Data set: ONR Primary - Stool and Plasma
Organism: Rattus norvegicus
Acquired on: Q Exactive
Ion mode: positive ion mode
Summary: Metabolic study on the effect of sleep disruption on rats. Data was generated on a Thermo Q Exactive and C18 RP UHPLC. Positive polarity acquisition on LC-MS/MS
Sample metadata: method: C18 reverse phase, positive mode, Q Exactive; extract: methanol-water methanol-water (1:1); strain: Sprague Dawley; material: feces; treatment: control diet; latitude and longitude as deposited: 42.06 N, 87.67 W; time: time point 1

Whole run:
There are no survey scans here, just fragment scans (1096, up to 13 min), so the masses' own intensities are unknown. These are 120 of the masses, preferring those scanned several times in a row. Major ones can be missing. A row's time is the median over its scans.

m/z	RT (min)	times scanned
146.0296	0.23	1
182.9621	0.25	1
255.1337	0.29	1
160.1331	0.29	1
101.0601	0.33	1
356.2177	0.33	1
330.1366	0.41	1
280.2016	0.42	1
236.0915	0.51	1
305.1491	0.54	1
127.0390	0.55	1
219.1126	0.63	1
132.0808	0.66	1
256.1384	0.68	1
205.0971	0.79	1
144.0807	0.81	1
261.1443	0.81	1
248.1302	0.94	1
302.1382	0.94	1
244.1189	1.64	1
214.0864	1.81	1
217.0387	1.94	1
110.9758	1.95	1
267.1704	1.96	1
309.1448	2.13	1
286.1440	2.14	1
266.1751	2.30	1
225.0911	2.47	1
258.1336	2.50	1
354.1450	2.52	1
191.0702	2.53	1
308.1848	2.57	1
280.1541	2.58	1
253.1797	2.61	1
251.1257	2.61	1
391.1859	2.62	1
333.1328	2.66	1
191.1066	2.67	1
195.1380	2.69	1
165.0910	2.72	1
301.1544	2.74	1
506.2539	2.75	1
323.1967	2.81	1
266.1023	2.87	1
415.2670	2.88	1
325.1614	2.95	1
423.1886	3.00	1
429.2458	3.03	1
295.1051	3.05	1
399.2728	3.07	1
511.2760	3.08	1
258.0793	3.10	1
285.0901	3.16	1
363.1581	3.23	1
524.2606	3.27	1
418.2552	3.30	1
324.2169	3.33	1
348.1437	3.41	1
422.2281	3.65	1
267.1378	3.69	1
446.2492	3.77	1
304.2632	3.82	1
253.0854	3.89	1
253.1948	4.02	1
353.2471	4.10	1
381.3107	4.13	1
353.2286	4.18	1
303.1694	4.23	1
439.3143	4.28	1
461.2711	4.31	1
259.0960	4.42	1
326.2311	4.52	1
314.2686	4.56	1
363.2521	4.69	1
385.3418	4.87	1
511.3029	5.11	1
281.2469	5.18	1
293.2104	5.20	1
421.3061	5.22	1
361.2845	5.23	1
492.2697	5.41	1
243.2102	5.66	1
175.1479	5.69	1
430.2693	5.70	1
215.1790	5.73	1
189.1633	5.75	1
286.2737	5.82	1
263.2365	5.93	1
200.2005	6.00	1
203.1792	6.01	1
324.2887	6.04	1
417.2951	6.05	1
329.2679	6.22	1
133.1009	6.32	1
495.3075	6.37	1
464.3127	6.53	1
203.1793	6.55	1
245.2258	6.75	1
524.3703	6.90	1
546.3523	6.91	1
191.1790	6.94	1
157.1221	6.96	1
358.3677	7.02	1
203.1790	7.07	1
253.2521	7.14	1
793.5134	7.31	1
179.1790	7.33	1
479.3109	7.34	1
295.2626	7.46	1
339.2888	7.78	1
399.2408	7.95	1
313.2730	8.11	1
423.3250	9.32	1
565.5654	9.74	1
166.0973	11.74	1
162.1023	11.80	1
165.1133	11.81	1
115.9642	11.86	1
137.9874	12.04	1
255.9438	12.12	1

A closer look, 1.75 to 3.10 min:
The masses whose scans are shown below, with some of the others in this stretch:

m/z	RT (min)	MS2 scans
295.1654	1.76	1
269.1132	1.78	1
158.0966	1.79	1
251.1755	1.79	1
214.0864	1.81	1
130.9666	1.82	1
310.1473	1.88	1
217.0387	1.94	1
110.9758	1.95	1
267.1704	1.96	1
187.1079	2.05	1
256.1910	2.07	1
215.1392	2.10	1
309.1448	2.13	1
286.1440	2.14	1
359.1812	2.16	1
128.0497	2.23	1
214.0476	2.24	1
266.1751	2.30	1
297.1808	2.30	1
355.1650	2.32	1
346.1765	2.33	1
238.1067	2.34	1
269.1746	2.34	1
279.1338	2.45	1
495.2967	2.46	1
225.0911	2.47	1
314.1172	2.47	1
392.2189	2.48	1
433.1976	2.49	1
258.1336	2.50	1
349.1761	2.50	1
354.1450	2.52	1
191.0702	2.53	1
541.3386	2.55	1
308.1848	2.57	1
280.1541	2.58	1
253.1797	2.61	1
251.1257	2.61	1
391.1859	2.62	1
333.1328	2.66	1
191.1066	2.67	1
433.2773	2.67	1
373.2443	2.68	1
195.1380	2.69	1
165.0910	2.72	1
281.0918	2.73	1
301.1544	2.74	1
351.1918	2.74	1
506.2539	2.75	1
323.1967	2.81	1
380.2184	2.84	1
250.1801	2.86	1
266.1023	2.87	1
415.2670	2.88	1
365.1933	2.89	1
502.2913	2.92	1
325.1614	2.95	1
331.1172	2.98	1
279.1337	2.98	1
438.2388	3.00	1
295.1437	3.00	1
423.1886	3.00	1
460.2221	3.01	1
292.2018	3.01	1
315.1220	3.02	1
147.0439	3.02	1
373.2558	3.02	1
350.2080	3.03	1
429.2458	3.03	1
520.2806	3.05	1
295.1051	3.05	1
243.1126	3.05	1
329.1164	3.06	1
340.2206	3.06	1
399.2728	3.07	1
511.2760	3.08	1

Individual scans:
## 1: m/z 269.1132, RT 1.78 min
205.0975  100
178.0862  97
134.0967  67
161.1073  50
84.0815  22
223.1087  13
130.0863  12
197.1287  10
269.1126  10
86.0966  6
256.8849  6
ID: C12H17N2O5+; most likely C12H16N2O5 as [M+H]+. No structure assigned. Likely class: Carboxylic acids and derivatives.
Peak assignments: m/z 269.1126 C12H17N2O5+ precursor; m/z 223.1087 C11H15N2O3+; m/z 205.0975 C11H13N2O2+; m/z 197.1287 C10H17N2O2+; m/z 178.0862 C10H12NO2+; m/z 161.1073 C10H13N2+; m/z 134.0967 C9H12N+; m/z 130.0863 C6H12NO2+; m/z 86.0966 C5H12N+; m/z 84.0815 C5H10N+
Chance of each structure for C12H16N2O5 [M+H]+: NC(CCCCn1c(C=O)ccc1C(=O)O)C(=O)O (in silico), p=18%; none of these, p=82%

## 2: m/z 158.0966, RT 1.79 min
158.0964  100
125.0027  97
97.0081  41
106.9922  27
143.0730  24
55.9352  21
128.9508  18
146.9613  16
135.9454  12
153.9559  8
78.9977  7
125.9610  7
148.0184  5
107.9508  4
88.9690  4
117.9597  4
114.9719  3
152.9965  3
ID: The ion is C11H12N+. May be an in-source fragment. Much of the strong signal is not assigned to this ion.

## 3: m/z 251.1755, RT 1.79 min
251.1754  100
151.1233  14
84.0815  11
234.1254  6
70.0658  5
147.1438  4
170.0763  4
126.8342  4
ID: Tentative composition C14H23N2O2+. A better scan would help confirm this.
Peak assignments: m/z 251.1754 C14H23N2O2+ precursor; m/z 151.1233 C9H15N2+; m/z 84.0815 C5H10N+; m/z 70.0658 C4H8N+

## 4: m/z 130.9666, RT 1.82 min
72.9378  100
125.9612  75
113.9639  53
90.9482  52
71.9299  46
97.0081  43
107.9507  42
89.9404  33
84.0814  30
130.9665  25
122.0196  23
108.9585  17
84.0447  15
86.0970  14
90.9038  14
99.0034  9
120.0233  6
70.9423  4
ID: Likely inorganic or metal-containing ion.

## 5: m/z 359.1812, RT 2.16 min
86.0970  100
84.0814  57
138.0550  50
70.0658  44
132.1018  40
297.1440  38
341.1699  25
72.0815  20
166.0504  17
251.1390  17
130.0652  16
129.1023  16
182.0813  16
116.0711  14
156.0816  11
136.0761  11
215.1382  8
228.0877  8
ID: Tentative composition C16H27N2O7+. This ion alone may not settle the call.
Peak assignments: m/z 297.1440 C14H21N2O5+; m/z 251.1390 C13H19N2O3+; m/z 228.0877 C10H14NO5+; m/z 182.0813 C9H12NO3+; m/z 166.0504 C8H8NO3+; m/z 156.0816 C11H10N+; m/z 138.0550 C7H8NO2+; m/z 136.0761 C8H10NO+; m/z 132.1018 C6H14NO2+; m/z 130.0652 C9H8N+; m/z 129.1023 C6H13N2O+; m/z 116.0711 C5H10NO2+; m/z 86.0970 C5H12N+; m/z 84.0814 C5H10N+; m/z 72.0815 C4H10N+; m/z 70.0658 C4H8N+

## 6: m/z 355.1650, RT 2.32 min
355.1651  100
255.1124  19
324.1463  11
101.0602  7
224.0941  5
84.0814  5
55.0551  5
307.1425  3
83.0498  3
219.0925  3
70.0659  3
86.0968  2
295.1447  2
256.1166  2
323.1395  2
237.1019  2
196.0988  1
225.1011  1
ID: Ion C20H23N2O4+; neutral C20H22N2O4, RDBE 11; structure open.
Peak assignments: m/z 355.1651 C20H23N2O4+ precursor; m/z 324.1463 C19H20N2O3+•; m/z 323.1395 C19H19N2O3+; m/z 295.1447 C18H19N2O2+; m/z 255.1124 C15H15N2O2+; m/z 237.1019 C15H13N2O+; m/z 224.0941 C14H12N2O+•; m/z 219.0925 C15H11N2+; m/z 101.0602 C5H9O2+; m/z 86.0968 C5H12N+; m/z 84.0814 C5H10N+; m/z 83.0498 C5H7O+; m/z 70.0659 C4H8N+; m/z 55.0551 C4H7+

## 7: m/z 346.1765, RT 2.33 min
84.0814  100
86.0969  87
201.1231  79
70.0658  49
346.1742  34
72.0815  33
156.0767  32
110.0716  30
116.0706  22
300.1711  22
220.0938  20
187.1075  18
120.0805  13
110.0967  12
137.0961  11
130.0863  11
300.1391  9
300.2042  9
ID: Formula candidates: C18H24N3O4+, score 0.37. Precursor loses CH2O2 to 300.1711. By mass alone: 156.0767 C6H10N3O2+, 137.0961 C9H13O+, 130.0863 C6H12NO2+, 120.0805 C8H10N+, 116.0706 C5H10NO2+, 110.0967 C7H12N+, 110.0716 C5H8N3+, 86.0969 C5H12N+, 84.0814 C5H10N+, 70.0658 C4H8N+. Commonly read as 110.0716 (histidine immonium), 86.0969 (leucine or isoleucine immonium), 84.0814 (lysine or pipecolate immonium), though other structures fit.

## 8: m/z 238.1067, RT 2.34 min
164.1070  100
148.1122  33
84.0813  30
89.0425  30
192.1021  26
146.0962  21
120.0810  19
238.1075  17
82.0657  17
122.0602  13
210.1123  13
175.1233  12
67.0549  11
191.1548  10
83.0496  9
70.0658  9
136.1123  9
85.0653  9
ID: C12H16NO4+; most likely C12H15NO4 as [M+H]+. No structure assigned.
Peak assignments: m/z 238.1075 C12H16NO4+ precursor; m/z 210.1123 C11H16NO3+; m/z 192.1021 C11H14NO2+; m/z 164.1070 C10H14NO+; m/z 148.1122 C10H14N+; m/z 146.0962 C10H12N+; m/z 136.1123 C9H14N+; m/z 122.0602 C7H8NO+; m/z 120.0810 C8H10N+; m/z 85.0653 C5H9O+; m/z 84.0813 C5H10N+; m/z 83.0496 C5H7O+; m/z 82.0657 C5H8N+; m/z 70.0658 C4H8N+; m/z 67.0549 C5H7+

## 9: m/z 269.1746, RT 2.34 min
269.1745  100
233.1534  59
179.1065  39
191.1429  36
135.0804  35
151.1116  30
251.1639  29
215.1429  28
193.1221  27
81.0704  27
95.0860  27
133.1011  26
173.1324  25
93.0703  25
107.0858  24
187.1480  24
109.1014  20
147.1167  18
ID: C15H25O4+; most likely C15H24O4 as [M+H]+. No structure assigned.
Peak assignments: m/z 269.1745 C15H25O4+ precursor; m/z 251.1639 C15H23O3+; m/z 233.1534 C15H21O2+; m/z 215.1429 C15H19O+; m/z 193.1221 C12H17O2+; m/z 191.1429 C13H19O+; m/z 187.1480 C14H19+; m/z 179.1065 C11H15O2+; m/z 173.1324 C13H17+; m/z 151.1116 C10H15O+; m/z 147.1167 C11H15+; m/z 135.0804 C9H11O+; m/z 133.1011 C10H13+; m/z 109.1014 C8H13+; m/z 107.0858 C8H11+; m/z 95.0860 C7H11+; m/z 93.0703 C7H9+; m/z 81.0704 C6H9+
Chance of each structure for C15H24O4 [M+H]+: Deoxydihydro-artemisinin, CC1CCC2C(C)C(O)OC3OC4(C)CCC1C32O4, p=10%; CC1CCC2C(C)COC3OC4(C)CCC1C32OO4, p=3%; none of these, p=87%

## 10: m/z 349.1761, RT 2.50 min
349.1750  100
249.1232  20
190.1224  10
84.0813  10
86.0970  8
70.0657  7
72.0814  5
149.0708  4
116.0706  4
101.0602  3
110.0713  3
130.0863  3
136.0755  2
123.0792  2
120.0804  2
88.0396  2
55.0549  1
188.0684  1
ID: The ion is C18H25N2O5+.
Peak assignments: m/z 349.1750 C18H25N2O5+ precursor; m/z 249.1232 C13H17N2O3+; m/z 190.1224 C12H16NO+; m/z 149.0708 C8H9N2O+; m/z 136.0755 C8H10NO+; m/z 130.0863 C6H12NO2+; m/z 120.0804 C8H10N+; m/z 116.0706 C5H10NO2+; m/z 101.0602 C5H9O2+; m/z 88.0396 C3H6NO2+; m/z 86.0970 C5H12N+; m/z 84.0813 C5H10N+; m/z 72.0814 C4H10N+; m/z 70.0657 C4H8N+; m/z 55.0549 C4H7+

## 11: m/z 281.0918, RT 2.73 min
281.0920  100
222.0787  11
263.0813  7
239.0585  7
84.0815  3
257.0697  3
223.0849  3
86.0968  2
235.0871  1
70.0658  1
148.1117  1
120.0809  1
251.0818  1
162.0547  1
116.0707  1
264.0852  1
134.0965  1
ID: C16H13N2O3+; most likely C16H12N2O3 as [M+H]+. No structure assigned.
Peak assignments: m/z 281.0920 C16H13N2O3+ precursor; m/z 263.0813 C16H11N2O2+; m/z 251.0818 C15H11N2O2+; m/z 239.0585 C14H9NO3+•; m/z 235.0871 C15H11N2O+; m/z 222.0787 C14H10N2O+•; m/z 162.0547 C9H8NO2+

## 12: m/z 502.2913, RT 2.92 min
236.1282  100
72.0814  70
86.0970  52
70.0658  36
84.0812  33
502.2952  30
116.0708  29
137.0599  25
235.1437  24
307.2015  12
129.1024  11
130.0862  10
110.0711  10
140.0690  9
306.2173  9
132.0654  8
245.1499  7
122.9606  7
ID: C27H40N3O6+; most likely C27H39N3O6 as [M+H]+. No structure assigned. Likely class: Phenols.
Peak assignments: m/z 502.2952 C27H40N3O6+ precursor; m/z 307.2015 C17H27N2O3+; m/z 306.2173 C17H28N3O2+; m/z 245.1499 C11H21N2O4+; m/z 236.1282 C13H18NO3+; m/z 235.1437 C13H19N2O2+; m/z 137.0599 C8H9O2+; m/z 132.0654 C5H10NO3+; m/z 130.0862 C6H12NO2+; m/z 129.1024 C6H13N2O+; m/z 116.0708 C5H10NO2+; m/z 110.0711 C5H8N3+; m/z 86.0970 C5H12N+; m/z 84.0812 C5H10N+; m/z 72.0814 C4H10N+; m/z 70.0658 C4H8N+
Chance of each structure for C27H39N3O6 [M+H]+: COc1cc(CCC(=O)NCCCCNCCCNC(=O)CCc2ccc(O)c(OC)c2)ccc1O (in silico), p=7%; COc1cc(CCC(=O)NCCCN(CCCCN)C(=O)CCc2ccc(O)c(OC)c2)ccc1O (in silico), p=3%; none of these, p=90%

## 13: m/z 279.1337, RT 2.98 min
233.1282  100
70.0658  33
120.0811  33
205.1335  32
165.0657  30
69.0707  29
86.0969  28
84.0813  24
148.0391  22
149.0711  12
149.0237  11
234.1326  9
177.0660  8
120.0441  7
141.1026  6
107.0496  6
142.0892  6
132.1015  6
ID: The ion is C14H19N2O4+. Likely class: Carboxylic acids and derivatives.
Peak assignments: m/z 233.1282 C13H17N2O2+; m/z 205.1335 C12H17N2O+; m/z 177.0660 C9H9N2O2+; m/z 165.0657 C8H9N2O2+; m/z 149.0711 C8H9N2O+; m/z 149.0237 C8H5O3+; m/z 148.0391 C8H6NO2+; m/z 141.1026 C7H13N2O+; m/z 132.1015 C6H14NO2+; m/z 120.0811 C8H10N+; m/z 120.0441 C7H6NO+; m/z 107.0496 C7H7O+; m/z 86.0969 C5H12N+; m/z 84.0813 C5H10N+; m/z 70.0658 C4H8N+; m/z 69.0707 C5H9+

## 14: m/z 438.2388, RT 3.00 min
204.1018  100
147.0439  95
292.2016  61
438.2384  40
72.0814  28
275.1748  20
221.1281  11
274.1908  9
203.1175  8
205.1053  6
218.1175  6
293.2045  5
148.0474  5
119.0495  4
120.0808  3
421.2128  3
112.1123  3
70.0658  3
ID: Dicoumaroyl Spermidine, C25H31N3O4, [M+H]+, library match (level 2). SMILES O=C(C=Cc1ccc(O)cc1)NCCCCNCCCNC(=O)C=Cc1ccc(O)cc1.
Peak assignments: m/z 438.2384 C25H32N3O4+ precursor; m/z 421.2128 C25H29N2O4+; m/z 292.2016 C16H26N3O2+; m/z 275.1748 C16H23N2O2+; m/z 221.1281 C12H17N2O2+ from *NCCCNC(=O)C=Cc1ccc(O)cc1; m/z 204.1018 C12H14NO2+ from *CCCNC(=O)C=Cc1ccc(O)cc1; m/z 203.1175 C12H15N2O+; m/z 147.0439 C9H7O2+ coumaroyl acylium; m/z 119.0495 C8H7O+ from *C=Cc1ccc(O)cc1; m/z 72.0814 C4H10N+

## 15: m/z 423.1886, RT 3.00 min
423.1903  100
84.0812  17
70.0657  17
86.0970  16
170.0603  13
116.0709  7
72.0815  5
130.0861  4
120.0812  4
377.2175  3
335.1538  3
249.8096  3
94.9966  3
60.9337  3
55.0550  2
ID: C22H28N2NaO5+; most likely C22H28N2O5 as [M+Na]+. No structure assigned. This ion alone may not settle the call.
Peak assignments: m/z 423.1903 C22H28N2NaO5+ precursor; m/z 170.0603 C11H8NO+; m/z 130.0861 C6H12NO2+; m/z 120.0812 C8H10N+; m/z 116.0709 C5H10NO2+; m/z 86.0970 C5H12N+; m/z 84.0812 C5H10N+; m/z 72.0815 C4H10N+; m/z 70.0657 C4H8N+; m/z 55.0550 C4H7+

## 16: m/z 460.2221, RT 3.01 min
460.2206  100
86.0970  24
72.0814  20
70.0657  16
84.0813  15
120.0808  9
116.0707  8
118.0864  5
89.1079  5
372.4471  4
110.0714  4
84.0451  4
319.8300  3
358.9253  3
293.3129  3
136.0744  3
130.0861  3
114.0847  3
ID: Comes out with scan 14, and the two masses fit one molecule, C25H31N3O4, as [M+H]+ there and [M+Na]+ here. The ion is then C25H31N3NaO4+.
Peak assignments: m/z 460.2206 C25H31N3NaO4+ precursor; m/z 136.0744 C6H11NNaO+; m/z 130.0861 C6H12NO2+; m/z 120.0808 C8H10N+; m/z 118.0864 C5H12NO2+; m/z 116.0707 C5H10NO2+; m/z 110.0714 C5H8N3+; m/z 89.1079 C4H13N2+; m/z 86.0970 C5H12N+; m/z 84.0813 C5H10N+; m/z 84.0451 C4H6NO+; m/z 72.0814 C4H10N+; m/z 70.0657 C4H8N+
Chance of each structure for C25H31N3O4 [M+Na]+: Dicoumaroyl Spermidine, O=C(C=Cc1ccc(O)cc1)NCCCCNCCCNC(=O)C=Cc1ccc(O)cc1, p=9%; O=C1CC(c2ccc(O)cc2)NCCCN(C(=O)C=Cc2ccc(O)cc2)CCCCN1, p=8%; Lunarine, O=C1CCC23C=CC(=O)NCCCCNCCCNC(=O)C=Cc4ccc(c2c4)OC3C1, p=5%; none of these, p=78%

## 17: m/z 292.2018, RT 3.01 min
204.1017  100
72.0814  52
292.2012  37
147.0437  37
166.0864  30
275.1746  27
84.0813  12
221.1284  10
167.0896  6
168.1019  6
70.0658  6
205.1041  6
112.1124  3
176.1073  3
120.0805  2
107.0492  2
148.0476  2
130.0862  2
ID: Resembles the [M+H]+ spectrum of a known compound (NCCCCNCCCNC(=O)C=Cc1ccccc1, m/z 276.2070); the precursor differs by +O. So [M+H]+ of C16H25N3O2. Reads as an extra oxygen (hydroxylated or oxidized form). The link is tentative.
Peak assignments: m/z 292.2012 C16H26N3O2+ precursor; m/z 221.1284 C12H17N2O2+; m/z 204.1017 C12H14NO2+; m/z 147.0437 C9H7O2+; m/z 112.1124 C7H14N+; m/z 72.0814 C4H10N+

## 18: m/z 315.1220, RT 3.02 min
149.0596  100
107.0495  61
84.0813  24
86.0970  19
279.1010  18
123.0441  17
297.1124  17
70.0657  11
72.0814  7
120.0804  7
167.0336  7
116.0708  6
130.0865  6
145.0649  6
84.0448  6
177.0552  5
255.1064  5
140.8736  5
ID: Precursor loses H2O to 297.1124, 2 H2O to 279.1010. By mass alone: 130.0865 C6H12NO2+, 123.0441 C7H7O2+, 120.0804 C8H10N+, 116.0708 C5H10NO2+, 107.0495 C7H7O+, 86.0970 C5H12N+, 84.0813 C5H10N+, 84.0448 C4H6NO+, 72.0814 C4H10N+, 70.0657 C4H8N+. Commonly read as 86.0970 (leucine or isoleucine immonium), 84.0813 (lysine or pipecolate immonium), though other structures fit.

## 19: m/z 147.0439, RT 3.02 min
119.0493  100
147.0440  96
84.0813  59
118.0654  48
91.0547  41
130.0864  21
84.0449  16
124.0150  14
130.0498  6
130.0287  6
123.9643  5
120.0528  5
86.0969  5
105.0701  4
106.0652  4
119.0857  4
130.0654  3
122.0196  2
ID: Precursor loses CO to 119.0493. By mass alone: 91.0547 C7H7+, 84.0813 C5H10N+, 84.0449 C4H6NO+. Commonly read as 91.0547 (benzyl or tropylium), 84.0813 (lysine or pipecolate immonium), 84.0449 (glutamate or glutamine fragment), though other structures fit.

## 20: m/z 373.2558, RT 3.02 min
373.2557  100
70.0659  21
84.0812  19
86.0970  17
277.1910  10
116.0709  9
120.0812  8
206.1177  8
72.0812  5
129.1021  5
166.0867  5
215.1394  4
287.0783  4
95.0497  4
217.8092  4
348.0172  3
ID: By mass alone: 166.0867 C9H12NO2+, 129.1021 C6H13N2O+, 120.0812 C8H10N+, 116.0709 C5H10NO2+, 95.0497 C6H7O+, 86.0970 C5H12N+, 84.0812 C5H10N+, 72.0812 C4H10N+. Commonly read as 120.0812 (phenylalanine immonium), 86.0970 (leucine or isoleucine immonium), 84.0812 (lysine or pipecolate immonium), though other structures fit.

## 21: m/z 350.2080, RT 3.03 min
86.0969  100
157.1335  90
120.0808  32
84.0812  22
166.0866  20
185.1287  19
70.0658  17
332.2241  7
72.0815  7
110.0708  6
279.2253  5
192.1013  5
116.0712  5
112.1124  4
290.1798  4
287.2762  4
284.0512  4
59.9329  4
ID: C18H28N3O4+; most likely C18H27N3O4 as [M+H]+. No structure assigned. Likely class: Polypeptides.
Peak assignments: m/z 192.1013 C11H14NO2+; m/z 185.1287 C9H17N2O2+; m/z 166.0866 C9H12NO2+; m/z 157.1335 C8H17N2O+; m/z 120.0808 C8H10N+; m/z 116.0712 C5H10NO2+; m/z 112.1124 C7H14N+; m/z 110.0708 C5H8N3+; m/z 86.0969 C5H12N+; m/z 84.0812 C5H10N+; m/z 72.0815 C4H10N+; m/z 70.0658 C4H8N+
Chance of each structure for C18H27N3O4 [M+H]+: Ala-Ile-Phe, CCC(C)C(NC(=O)C(C)N)C(=O)NC(Cc1ccccc1)C(=O)O, p=8%; Leu-Ala-Phe, CC(C)CC(N)C(=O)NC(C)C(=O)NC(Cc1ccccc1)C(=O)O, p=5%; none of these, p=87%

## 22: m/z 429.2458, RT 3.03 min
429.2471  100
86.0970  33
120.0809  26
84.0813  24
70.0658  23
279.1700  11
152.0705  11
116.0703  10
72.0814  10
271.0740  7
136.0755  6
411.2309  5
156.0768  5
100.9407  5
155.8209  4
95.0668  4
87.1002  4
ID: By mass alone: 156.0768 C6H10N3O2+, 152.0705 C8H10NO2+, 136.0755 C8H10NO+, 120.0809 C8H10N+, 116.0703 C5H10NO2+, 86.0970 C5H12N+, 84.0813 C5H10N+, 72.0814 C4H10N+, 70.0658 C4H8N+. Commonly read as 136.0755 (tyrosine immonium), 120.0809 (phenylalanine immonium), 86.0970 (leucine or isoleucine immonium), though other structures fit.

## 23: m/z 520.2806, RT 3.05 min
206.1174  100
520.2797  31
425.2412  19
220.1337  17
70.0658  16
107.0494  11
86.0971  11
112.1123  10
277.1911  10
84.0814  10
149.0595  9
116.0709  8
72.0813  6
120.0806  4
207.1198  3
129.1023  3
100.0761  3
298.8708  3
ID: C22H42N5O7S+; most likely C22H41N5O7S as [M+H]+. No structure assigned. Likely class: Polypeptides. A better scan would help confirm this.
Peak assignments: m/z 520.2797 C22H42N5O7S+ precursor; m/z 425.2412 C20H33N4O6+; m/z 277.1911 C16H25N2O2+; m/z 220.1337 C13H18NO2+; m/z 206.1174 C12H16NO2+; m/z 149.0595 C9H9O2+; m/z 120.0806 C8H10N+; m/z 116.0709 C5H10NO2+; m/z 112.1123 C7H14N+; m/z 107.0494 C7H7O+; m/z 86.0971 C5H12N+; m/z 84.0814 C5H10N+; m/z 72.0813 C4H10N+; m/z 70.0658 C4H8N+

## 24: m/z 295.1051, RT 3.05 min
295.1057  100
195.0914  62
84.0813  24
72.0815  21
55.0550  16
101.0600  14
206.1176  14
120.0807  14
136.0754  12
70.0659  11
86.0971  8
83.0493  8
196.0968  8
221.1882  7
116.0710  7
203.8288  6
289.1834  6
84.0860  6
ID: C15H16N2NaO3+; most likely C15H16N2O3 as [M+Na]+. No structure assigned. This ion alone may not settle the call.
Peak assignments: m/z 295.1057 C15H16N2NaO3+ precursor; m/z 195.0914 C13H11N2+; m/z 136.0754 C8H10NO+; m/z 120.0807 C8H10N+; m/z 116.0710 C5H10NO2+; m/z 101.0600 C5H9O2+; m/z 86.0971 C5H12N+; m/z 84.0813 C5H10N+; m/z 83.0493 C5H7O+; m/z 72.0815 C4H10N+; m/z 70.0659 C4H8N+; m/z 55.0550 C4H7+

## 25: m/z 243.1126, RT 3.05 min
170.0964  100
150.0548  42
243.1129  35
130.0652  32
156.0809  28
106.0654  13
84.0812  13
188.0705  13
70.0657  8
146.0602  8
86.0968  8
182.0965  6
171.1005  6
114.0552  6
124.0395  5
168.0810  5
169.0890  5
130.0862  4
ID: Tentative composition C14H15N2O2+.
Peak assignments: m/z 243.1129 C14H15N2O2+ precursor; m/z 188.0705 C11H10NO2+; m/z 182.0965 C13H12N+; m/z 170.0964 C12H12N+; m/z 168.0810 C12H10N+; m/z 156.0809 C11H10N+; m/z 150.0548 C8H8NO2+; m/z 146.0602 C9H8NO+; m/z 130.0652 C9H8N+; m/z 124.0395 C6H6NO2+; m/z 114.0552 C5H8NO2+; m/z 106.0654 C7H8N+; m/z 84.0812 C5H10N+; m/z 70.0657 C4H8N+
Chance of each structure for C14H14N2O2 [M+H]+: C=CC1NC(C(=O)O)Cc2c1[nH]c1ccccc21 (in silico), p=13%; none of these, p=87%

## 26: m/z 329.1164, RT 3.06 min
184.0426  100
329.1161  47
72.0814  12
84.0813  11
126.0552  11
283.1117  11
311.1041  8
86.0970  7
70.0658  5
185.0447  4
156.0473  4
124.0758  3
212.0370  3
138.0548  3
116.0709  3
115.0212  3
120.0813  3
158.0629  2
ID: Tentative composition C14H21N2O5S+.
Peak assignments: m/z 329.1161 C14H21N2O5S+ precursor; m/z 283.1117 C13H19N2O3S+; m/z 184.0426 C8H10NO2S+; m/z 156.0473 C7H10NOS+; m/z 126.0552 C6H8NO2+; m/z 86.0970 C5H12N+; m/z 84.0813 C5H10N+; m/z 72.0814 C4H10N+; m/z 70.0658 C4H8N+

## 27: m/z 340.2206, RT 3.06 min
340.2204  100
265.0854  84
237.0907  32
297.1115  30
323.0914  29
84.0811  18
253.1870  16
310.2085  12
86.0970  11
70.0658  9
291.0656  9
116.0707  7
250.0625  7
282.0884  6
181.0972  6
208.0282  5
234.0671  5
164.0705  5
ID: The ion is C15H31N3NaO4+. This ion alone may not settle the call. Much of the strong signal is not assigned to this ion.

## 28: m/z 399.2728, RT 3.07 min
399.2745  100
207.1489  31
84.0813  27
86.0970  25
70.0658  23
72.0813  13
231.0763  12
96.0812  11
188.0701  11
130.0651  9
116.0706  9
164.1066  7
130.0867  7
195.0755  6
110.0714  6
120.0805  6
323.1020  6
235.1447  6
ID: By mass alone: 130.0867 C6H12NO2+, 130.0651 C9H8N+, 120.0805 C8H10N+, 116.0706 C5H10NO2+, 110.0714 C5H8N3+, 96.0812 C6H10N+, 86.0970 C5H12N+, 84.0813 C5H10N+, 72.0813 C4H10N+, 70.0658 C4H8N+. Commonly read as 130.0651 (indole methylene), 120.0805 (phenylalanine immonium), 110.0714 (histidine immonium), though other structures fit.

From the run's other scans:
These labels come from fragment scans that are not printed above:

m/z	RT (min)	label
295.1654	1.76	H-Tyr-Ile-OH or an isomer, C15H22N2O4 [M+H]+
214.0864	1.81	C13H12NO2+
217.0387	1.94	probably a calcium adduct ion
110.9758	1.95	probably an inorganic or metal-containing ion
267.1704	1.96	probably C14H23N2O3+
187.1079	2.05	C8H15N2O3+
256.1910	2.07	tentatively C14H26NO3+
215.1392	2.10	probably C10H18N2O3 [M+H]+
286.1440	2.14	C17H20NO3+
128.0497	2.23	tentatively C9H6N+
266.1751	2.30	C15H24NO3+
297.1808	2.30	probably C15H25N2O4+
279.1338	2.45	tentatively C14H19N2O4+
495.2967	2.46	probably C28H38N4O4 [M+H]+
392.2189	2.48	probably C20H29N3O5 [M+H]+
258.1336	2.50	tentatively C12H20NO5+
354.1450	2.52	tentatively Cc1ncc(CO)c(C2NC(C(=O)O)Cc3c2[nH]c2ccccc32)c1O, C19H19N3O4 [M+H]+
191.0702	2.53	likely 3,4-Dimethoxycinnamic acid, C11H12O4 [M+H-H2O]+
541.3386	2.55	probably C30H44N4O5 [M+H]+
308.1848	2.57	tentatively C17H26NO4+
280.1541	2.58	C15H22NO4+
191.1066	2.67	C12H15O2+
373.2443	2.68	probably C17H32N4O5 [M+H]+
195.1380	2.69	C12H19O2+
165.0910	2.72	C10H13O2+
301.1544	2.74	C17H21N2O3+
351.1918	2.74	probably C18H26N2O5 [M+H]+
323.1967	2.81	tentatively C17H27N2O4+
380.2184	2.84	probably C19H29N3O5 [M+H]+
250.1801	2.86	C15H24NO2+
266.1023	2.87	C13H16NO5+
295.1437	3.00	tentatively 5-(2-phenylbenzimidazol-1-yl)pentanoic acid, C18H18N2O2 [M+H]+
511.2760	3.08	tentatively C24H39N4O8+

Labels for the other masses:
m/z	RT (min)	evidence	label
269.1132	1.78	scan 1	probably C12H16N2O5 [M+H]+
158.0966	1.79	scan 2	probably C11H12N+ (the spectrum may be mixed)
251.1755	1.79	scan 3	tentatively C14H23N2O2+
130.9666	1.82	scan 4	probably an inorganic or metal-containing ion
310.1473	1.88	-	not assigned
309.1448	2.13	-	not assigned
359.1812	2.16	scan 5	tentatively C16H27N2O7+
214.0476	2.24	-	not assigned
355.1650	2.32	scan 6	C20H23N2O4+
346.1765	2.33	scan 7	not assigned
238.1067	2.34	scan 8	probably C12H15NO4 [M+H]+
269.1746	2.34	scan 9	probably C15H24O4 [M+H]+
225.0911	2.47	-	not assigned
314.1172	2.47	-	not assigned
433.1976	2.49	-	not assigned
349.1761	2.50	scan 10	C18H25N2O5+
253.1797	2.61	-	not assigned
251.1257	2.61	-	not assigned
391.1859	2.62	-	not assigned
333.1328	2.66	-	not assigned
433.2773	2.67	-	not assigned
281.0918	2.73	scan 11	probably C16H12N2O3 [M+H]+
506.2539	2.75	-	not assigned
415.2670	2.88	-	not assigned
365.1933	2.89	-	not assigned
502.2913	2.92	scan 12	probably C27H39N3O6 [M+H]+
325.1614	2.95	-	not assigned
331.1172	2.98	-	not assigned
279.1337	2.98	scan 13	C14H19N2O4+
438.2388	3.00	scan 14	putatively Dicoumaroyl Spermidine, C25H31N3O4 [M+H]+
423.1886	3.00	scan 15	probably C22H28N2O5 [M+Na]+
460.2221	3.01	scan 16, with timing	probably [M+Na]+ of the molecule that gives 438.2388 (putatively Dicoumaroyl Spermidine)
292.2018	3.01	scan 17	probably C16H25N3O2 [M+H]+
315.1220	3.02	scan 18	not assigned
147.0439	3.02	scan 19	not assigned
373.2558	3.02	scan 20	not assigned
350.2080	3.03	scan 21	probably C18H27N3O4 [M+H]+
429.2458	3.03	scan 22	not assigned
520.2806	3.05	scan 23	probably C22H41N5O7S [M+H]+
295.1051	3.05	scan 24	probably C15H16N2O3 [M+Na]+
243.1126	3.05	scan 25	tentatively C14H15N2O2+
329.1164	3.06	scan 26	tentatively C14H21N2O5S+
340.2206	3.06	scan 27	probably C15H31N3NaO4+ (the spectrum may be mixed)
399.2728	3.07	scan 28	not assigned

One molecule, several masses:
- At 3.00 min, 2 masses probably come from one molecule, putatively Dicoumaroyl Spermidine (C25H31N3O4): 438.2388 [M+H]+ and 460.2221 [M+Na]+.